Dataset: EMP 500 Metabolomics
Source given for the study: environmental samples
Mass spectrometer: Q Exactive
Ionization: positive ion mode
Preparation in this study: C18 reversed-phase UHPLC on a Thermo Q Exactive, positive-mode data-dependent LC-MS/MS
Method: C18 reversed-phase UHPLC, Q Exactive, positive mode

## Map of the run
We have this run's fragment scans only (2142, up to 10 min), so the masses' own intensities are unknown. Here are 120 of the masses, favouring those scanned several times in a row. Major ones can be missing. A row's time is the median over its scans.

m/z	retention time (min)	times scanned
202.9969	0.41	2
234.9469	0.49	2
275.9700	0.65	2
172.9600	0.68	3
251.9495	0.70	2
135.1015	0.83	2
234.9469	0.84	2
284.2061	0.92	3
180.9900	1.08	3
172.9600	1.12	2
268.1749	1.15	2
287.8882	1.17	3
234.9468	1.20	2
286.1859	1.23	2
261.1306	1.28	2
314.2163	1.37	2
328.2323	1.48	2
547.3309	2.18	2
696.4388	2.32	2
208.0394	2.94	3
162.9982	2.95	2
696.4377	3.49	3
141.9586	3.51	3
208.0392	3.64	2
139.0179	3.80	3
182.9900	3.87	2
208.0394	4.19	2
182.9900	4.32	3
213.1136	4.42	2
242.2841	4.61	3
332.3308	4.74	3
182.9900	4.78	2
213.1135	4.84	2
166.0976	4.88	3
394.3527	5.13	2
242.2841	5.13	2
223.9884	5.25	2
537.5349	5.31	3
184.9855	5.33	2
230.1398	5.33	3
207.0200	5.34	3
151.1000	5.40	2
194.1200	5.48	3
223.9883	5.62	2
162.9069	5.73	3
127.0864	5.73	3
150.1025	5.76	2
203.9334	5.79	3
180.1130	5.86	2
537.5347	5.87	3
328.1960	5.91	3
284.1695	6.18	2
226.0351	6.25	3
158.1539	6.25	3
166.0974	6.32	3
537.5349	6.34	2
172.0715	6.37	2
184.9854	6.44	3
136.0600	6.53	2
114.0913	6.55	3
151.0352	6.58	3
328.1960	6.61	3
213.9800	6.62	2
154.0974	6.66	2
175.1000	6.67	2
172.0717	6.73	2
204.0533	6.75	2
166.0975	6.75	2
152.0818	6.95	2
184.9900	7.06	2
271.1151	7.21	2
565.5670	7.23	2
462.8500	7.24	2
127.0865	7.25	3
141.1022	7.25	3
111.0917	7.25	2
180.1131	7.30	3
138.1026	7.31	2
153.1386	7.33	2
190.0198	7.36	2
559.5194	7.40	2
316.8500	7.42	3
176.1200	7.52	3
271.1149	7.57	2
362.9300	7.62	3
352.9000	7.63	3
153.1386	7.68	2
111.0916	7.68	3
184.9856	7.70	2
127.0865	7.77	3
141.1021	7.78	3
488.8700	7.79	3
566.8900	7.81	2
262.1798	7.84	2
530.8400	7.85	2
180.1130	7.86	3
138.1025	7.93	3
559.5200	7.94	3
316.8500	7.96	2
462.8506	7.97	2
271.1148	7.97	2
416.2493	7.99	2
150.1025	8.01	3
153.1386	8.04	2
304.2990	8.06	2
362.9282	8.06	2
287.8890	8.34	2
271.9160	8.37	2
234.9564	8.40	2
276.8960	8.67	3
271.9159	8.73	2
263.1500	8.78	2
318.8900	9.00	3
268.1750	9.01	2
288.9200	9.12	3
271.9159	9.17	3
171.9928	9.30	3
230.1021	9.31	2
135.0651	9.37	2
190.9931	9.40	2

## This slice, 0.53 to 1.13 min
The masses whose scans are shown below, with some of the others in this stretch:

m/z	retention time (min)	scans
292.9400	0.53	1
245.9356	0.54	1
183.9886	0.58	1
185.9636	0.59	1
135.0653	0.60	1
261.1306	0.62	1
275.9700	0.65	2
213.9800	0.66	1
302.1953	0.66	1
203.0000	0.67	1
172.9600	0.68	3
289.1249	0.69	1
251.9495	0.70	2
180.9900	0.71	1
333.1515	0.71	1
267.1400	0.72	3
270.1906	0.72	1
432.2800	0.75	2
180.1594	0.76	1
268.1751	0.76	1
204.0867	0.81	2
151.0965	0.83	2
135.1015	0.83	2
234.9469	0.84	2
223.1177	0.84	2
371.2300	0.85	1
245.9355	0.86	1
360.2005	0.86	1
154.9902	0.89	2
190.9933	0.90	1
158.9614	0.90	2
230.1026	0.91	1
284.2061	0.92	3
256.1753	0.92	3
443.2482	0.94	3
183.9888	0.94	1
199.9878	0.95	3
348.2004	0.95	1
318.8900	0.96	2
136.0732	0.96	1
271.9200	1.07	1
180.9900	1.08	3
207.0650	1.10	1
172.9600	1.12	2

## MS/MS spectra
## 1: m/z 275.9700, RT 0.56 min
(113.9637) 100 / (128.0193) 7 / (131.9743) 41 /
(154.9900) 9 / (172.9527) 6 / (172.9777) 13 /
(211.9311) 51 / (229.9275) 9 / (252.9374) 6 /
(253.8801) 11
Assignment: Likely inorganic or metal-containing ion.

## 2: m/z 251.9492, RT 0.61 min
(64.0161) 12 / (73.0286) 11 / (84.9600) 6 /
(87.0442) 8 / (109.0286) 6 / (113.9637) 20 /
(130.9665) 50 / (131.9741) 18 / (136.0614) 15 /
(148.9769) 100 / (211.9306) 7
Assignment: Not annotated.

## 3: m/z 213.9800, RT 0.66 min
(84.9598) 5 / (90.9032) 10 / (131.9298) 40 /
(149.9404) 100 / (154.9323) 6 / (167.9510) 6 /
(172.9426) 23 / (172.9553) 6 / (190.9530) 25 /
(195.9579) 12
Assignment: Likely inorganic or metal-containing ion.

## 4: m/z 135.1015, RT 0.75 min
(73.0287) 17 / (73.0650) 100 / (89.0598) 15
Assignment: Likely 2-(2-Ethoxyethoxy)ethanol, CCOCCOCCO (C6H14O3, [M+H]+). Class: Organooxygen compounds.
Possible structures for C6H14O3 [M+H]+ (probability): 79% 2-(2-Ethoxyethoxy)ethanol, CCOCCOCCO; 21% none of these
Peak assignments: 73.0287 = C3H5O2+; 73.0650 = C4H9O+ (piece *CCOCC); 89.0598 = C4H9O2+ loss of C2H6O

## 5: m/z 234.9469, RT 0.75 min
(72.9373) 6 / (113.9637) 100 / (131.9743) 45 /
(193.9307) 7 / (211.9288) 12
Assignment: Likely inorganic or metal-containing ion.

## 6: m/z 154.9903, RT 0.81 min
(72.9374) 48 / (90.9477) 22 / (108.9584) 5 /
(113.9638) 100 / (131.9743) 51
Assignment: Likely inorganic or metal-containing ion.

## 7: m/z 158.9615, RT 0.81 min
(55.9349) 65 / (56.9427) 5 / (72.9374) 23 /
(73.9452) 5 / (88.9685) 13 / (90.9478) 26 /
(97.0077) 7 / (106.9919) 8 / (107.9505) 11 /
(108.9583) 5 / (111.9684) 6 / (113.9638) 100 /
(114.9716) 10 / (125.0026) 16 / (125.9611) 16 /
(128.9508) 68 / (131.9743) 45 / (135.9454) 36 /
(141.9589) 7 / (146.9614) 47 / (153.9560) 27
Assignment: Likely salt cluster ion.

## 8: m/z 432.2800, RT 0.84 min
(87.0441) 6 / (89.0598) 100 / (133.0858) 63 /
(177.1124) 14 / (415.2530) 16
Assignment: Likely Nonaethylene glycol, OCCOCCOCCOCCOCCOCCOCCOCCOCCO (C18H38O10, [M+NH4]+).
Possible structures for C18H38O10 [M+NH4]+ (probability): 88% Nonaethylene glycol, OCCOCCOCCOCCOCCOCCOCCOCCOCCO; 12% none of these
Peak assignments: 87.0441 = C4H7O2+; 89.0598 = C4H9O2+ (piece *CCOCCO); 177.1124 = C8H17O4+ (piece *CCOCCOCCOCCO); 415.2530 = C18H39O10+ loss of NH3

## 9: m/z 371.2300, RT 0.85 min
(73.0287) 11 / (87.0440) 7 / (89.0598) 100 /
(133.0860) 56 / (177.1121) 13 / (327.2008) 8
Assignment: [M+H]+ of C16H34O9; probably Octaethylene glycol, OCCOCCOCCOCCOCCOCCOCCOCCO or a near isomer.
Possible structures for C16H34O9 [M+H]+ (probability): 46% Octaethylene glycol, OCCOCCOCCOCCOCCOCCOCCOCCO; 54% none of these
Peak assignments: 73.0287 = C3H5O2+; 87.0440 = C4H7O2+; 89.0598 = C4H9O2+; 177.1121 = C8H17O4+ loss of C8H18O5; 327.2008 = C14H31O8+ loss of C2H4O

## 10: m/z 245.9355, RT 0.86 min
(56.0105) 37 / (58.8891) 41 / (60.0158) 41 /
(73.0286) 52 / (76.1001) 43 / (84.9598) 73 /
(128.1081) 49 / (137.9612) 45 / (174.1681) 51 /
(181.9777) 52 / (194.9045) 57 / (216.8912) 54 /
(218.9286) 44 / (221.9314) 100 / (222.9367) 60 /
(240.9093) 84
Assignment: Likely inorganic or metal-containing ion.

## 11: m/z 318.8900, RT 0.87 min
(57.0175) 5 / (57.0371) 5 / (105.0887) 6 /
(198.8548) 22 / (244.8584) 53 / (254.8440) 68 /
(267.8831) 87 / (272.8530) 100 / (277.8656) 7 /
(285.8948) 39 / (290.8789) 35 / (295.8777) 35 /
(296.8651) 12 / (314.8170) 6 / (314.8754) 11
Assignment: Likely inorganic or metal-containing ion.

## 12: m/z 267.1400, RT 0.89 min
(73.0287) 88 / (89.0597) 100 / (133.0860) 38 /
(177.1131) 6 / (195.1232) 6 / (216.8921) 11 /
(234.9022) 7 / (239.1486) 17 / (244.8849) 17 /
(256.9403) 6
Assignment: By mass alone: 89.0597 C4H9O2+, 73.0287 C3H5O2+. Commonly read as 89.0597 (polyethylene glycol unit), though other structures fit.

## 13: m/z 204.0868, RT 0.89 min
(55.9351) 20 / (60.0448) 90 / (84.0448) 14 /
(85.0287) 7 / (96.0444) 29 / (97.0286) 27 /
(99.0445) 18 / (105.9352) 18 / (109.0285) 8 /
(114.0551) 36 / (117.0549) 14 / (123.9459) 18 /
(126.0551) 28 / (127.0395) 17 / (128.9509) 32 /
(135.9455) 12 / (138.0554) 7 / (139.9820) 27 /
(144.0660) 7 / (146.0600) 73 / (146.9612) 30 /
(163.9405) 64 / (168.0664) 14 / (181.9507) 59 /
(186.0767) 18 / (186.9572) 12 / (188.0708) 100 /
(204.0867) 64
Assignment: Best ion formula, uncertain: C8H14NO5+. Some main peaks are unassigned, so the spectrum may be mixed.

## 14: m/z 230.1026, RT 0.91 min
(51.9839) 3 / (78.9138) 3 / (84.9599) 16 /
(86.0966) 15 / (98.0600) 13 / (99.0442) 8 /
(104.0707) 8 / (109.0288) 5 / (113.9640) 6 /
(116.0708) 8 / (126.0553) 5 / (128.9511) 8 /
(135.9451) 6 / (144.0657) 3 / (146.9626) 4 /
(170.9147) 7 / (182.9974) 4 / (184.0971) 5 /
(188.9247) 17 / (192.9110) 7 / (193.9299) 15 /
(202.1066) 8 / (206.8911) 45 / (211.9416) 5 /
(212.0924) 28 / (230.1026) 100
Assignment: Ion formula C10H16NO5+; adduct and structure open. A better scan would help confirm this.

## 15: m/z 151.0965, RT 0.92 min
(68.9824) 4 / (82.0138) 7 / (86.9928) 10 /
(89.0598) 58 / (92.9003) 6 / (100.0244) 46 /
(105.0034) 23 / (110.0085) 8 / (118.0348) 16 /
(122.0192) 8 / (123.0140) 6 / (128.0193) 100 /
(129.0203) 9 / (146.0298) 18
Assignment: Ion C6H15O4+, likely [M+H]+ of C6H14O4; structure open. Some main peaks are unassigned, so the spectrum may be mixed.

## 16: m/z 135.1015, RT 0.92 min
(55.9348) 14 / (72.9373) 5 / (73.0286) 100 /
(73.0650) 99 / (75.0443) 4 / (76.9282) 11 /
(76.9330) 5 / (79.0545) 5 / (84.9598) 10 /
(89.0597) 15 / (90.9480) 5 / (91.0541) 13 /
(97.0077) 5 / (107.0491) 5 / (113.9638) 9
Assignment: [M+H]+ of C6H14O3; best candidate, uncertain: 2-(2-Ethoxyethoxy)ethanol, CCOCCOCCO. Class: Organooxygen compounds.
Possible structures for C6H14O3 [M+H]+ (probability): 60% 2-(2-Ethoxyethoxy)ethanol, CCOCCOCCO; 40% none of these
Peak assignments: 73.0286 = C3H5O2+; 73.0650 = C4H9O+ loss of C2H6O2; 75.0443 = C3H7O2+ loss of C3H8O; 89.0597 = C4H9O2+ loss of C2H6O

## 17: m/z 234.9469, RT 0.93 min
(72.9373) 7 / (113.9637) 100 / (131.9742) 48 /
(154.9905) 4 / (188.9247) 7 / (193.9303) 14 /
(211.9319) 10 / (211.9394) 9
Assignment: Likely inorganic or metal-containing ion.

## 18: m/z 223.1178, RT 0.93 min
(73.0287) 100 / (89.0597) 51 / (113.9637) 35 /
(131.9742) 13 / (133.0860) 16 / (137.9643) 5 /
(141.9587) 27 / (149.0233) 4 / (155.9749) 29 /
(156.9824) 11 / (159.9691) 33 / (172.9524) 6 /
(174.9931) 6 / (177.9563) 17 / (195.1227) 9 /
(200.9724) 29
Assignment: [M+H]+ of C9H18O6; best candidate, uncertain: 2-[2-[2-(2-hydroxyethoxy)ethoxy]ethoxy]ethyl formate, O=COCCOCCOCCOCCO. Some main peaks are unassigned, so the spectrum may be mixed.

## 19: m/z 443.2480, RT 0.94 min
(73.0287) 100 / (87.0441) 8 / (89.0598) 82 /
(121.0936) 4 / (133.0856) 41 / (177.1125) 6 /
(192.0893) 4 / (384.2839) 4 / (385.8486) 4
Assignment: Ion C19H39O11+, likely [M+H]+ of C19H38O11; structure open.
Possible structures for C19H38O11 [M+H]+ (probability): 17% O=COCCOCCOCCOCCOCCOCCOCCOCCOCCO (in silico); 5% O=C(O)CCOCCOCCOCCOCCOCCOCCOCCOCCO; 78% none of these
Peak assignments: 73.0287 = C3H5O2+; 87.0441 = C4H7O2+; 89.0598 = C4H9O2+; 177.1125 = C8H17O4+

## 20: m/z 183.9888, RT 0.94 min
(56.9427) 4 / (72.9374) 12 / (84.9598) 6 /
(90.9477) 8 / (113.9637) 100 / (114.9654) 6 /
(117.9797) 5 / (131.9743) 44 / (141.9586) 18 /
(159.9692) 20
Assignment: Likely inorganic or metal-containing ion.

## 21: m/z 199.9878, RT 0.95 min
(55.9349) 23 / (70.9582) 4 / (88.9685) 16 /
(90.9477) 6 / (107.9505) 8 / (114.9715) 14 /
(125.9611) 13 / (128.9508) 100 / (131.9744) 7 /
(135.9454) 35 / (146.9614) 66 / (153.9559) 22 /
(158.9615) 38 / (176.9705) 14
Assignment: Likely inorganic or metal-containing ion.

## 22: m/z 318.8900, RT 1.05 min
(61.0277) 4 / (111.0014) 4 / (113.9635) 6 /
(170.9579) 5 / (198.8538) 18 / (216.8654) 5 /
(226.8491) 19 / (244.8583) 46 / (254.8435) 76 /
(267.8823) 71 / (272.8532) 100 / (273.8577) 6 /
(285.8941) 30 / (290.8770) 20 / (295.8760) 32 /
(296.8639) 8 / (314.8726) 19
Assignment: Likely inorganic or metal-containing ion.

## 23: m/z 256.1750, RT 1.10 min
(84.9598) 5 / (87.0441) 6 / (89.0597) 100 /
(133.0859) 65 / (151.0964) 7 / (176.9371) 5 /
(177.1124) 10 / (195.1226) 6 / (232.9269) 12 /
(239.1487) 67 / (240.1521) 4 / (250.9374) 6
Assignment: Likely pentaethylene glycol, OCCOCCOCCOCCOCCO (C10H22O6, [M+NH4]+). Class: Organooxygen compounds.
Possible structures for C10H22O6 [M+NH4]+ (probability): 90% pentaethylene glycol, OCCOCCOCCOCCOCCO; 10% none of these
Peak assignments: 87.0441 = C4H7O2+; 89.0597 = C4H9O2+ (piece *CCOCCO); 151.0964 = C6H15O4+ (piece *OCCOCCOCCO); 177.1124 = C8H17O4+ (piece *CCOCCOCCOCCO); 195.1226 = C8H19O5+ (piece *OCCOCCOCCOCCO); 239.1487 = C10H23O6+ loss of NH3

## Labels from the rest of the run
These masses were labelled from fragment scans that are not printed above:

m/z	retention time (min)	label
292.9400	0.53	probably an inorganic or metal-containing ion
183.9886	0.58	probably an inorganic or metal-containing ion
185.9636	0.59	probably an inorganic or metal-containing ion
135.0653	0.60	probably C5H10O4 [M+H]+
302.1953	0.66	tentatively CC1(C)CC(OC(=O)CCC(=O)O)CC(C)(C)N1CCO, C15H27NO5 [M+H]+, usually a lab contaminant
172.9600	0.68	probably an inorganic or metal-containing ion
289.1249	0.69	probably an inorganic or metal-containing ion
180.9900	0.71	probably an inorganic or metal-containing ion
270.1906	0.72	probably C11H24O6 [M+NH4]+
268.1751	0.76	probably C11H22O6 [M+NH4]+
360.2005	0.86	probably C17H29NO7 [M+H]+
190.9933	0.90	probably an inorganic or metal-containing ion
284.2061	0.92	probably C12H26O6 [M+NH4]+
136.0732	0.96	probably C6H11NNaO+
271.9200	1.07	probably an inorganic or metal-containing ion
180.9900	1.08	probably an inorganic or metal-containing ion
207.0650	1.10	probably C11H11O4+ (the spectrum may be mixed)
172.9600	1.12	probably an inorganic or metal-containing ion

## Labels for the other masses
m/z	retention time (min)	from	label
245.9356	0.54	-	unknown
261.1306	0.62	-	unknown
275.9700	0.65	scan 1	probably an inorganic or metal-containing ion
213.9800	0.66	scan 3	probably an inorganic or metal-containing ion
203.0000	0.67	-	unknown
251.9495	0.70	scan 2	unknown
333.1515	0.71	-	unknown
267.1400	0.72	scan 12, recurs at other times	unknown (perhaps background, or a peak's tail)
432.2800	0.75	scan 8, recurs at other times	likely Nonaethylene glycol, C18H38O10 [M+NH4]+, usually a lab contaminant (perhaps background, or a peak's tail)
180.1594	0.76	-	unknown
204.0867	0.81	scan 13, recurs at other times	tentatively C8H14NO5+ (the spectrum may be mixed) (perhaps background, or a peak's tail)
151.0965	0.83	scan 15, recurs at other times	probably C6H14O4 [M+H]+ (the spectrum may be mixed) (perhaps background, or a peak's tail)
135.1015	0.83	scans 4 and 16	likely 2-(2-Ethoxyethoxy)ethanol, C6H14O3 [M+H]+, usually a lab contaminant
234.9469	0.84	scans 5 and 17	probably an inorganic or metal-containing ion
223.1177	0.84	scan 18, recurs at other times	tentatively 2-[2-[2-(2-hydroxyethoxy)ethoxy]ethoxy]ethyl formate, C9H18O6 [M+H]+ (the spectrum may be mixed), usually a lab contaminant (perhaps background, or a peak's tail)
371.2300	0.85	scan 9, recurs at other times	likely Octaethylene glycol or an isomer, C16H34O9 [M+H]+, usually a lab contaminant (perhaps background, or a peak's tail)
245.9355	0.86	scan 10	probably an inorganic or metal-containing ion
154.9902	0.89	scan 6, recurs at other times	probably an inorganic or metal-containing ion (perhaps background, or a peak's tail)
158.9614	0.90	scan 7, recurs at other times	probably a salt cluster ion (perhaps background, or a peak's tail)
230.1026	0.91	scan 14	probably C10H16NO5+
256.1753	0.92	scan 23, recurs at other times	likely pentaethylene glycol, C10H22O6 [M+NH4]+, usually a lab contaminant (perhaps background, or a peak's tail)
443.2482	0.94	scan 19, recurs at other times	probably C19H38O11 [M+H]+ (perhaps background, or a peak's tail)
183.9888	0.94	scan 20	probably an inorganic or metal-containing ion
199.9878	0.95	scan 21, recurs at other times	probably an inorganic or metal-containing ion (perhaps background, or a peak's tail)
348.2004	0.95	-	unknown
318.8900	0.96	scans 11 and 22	probably an inorganic or metal-containing ion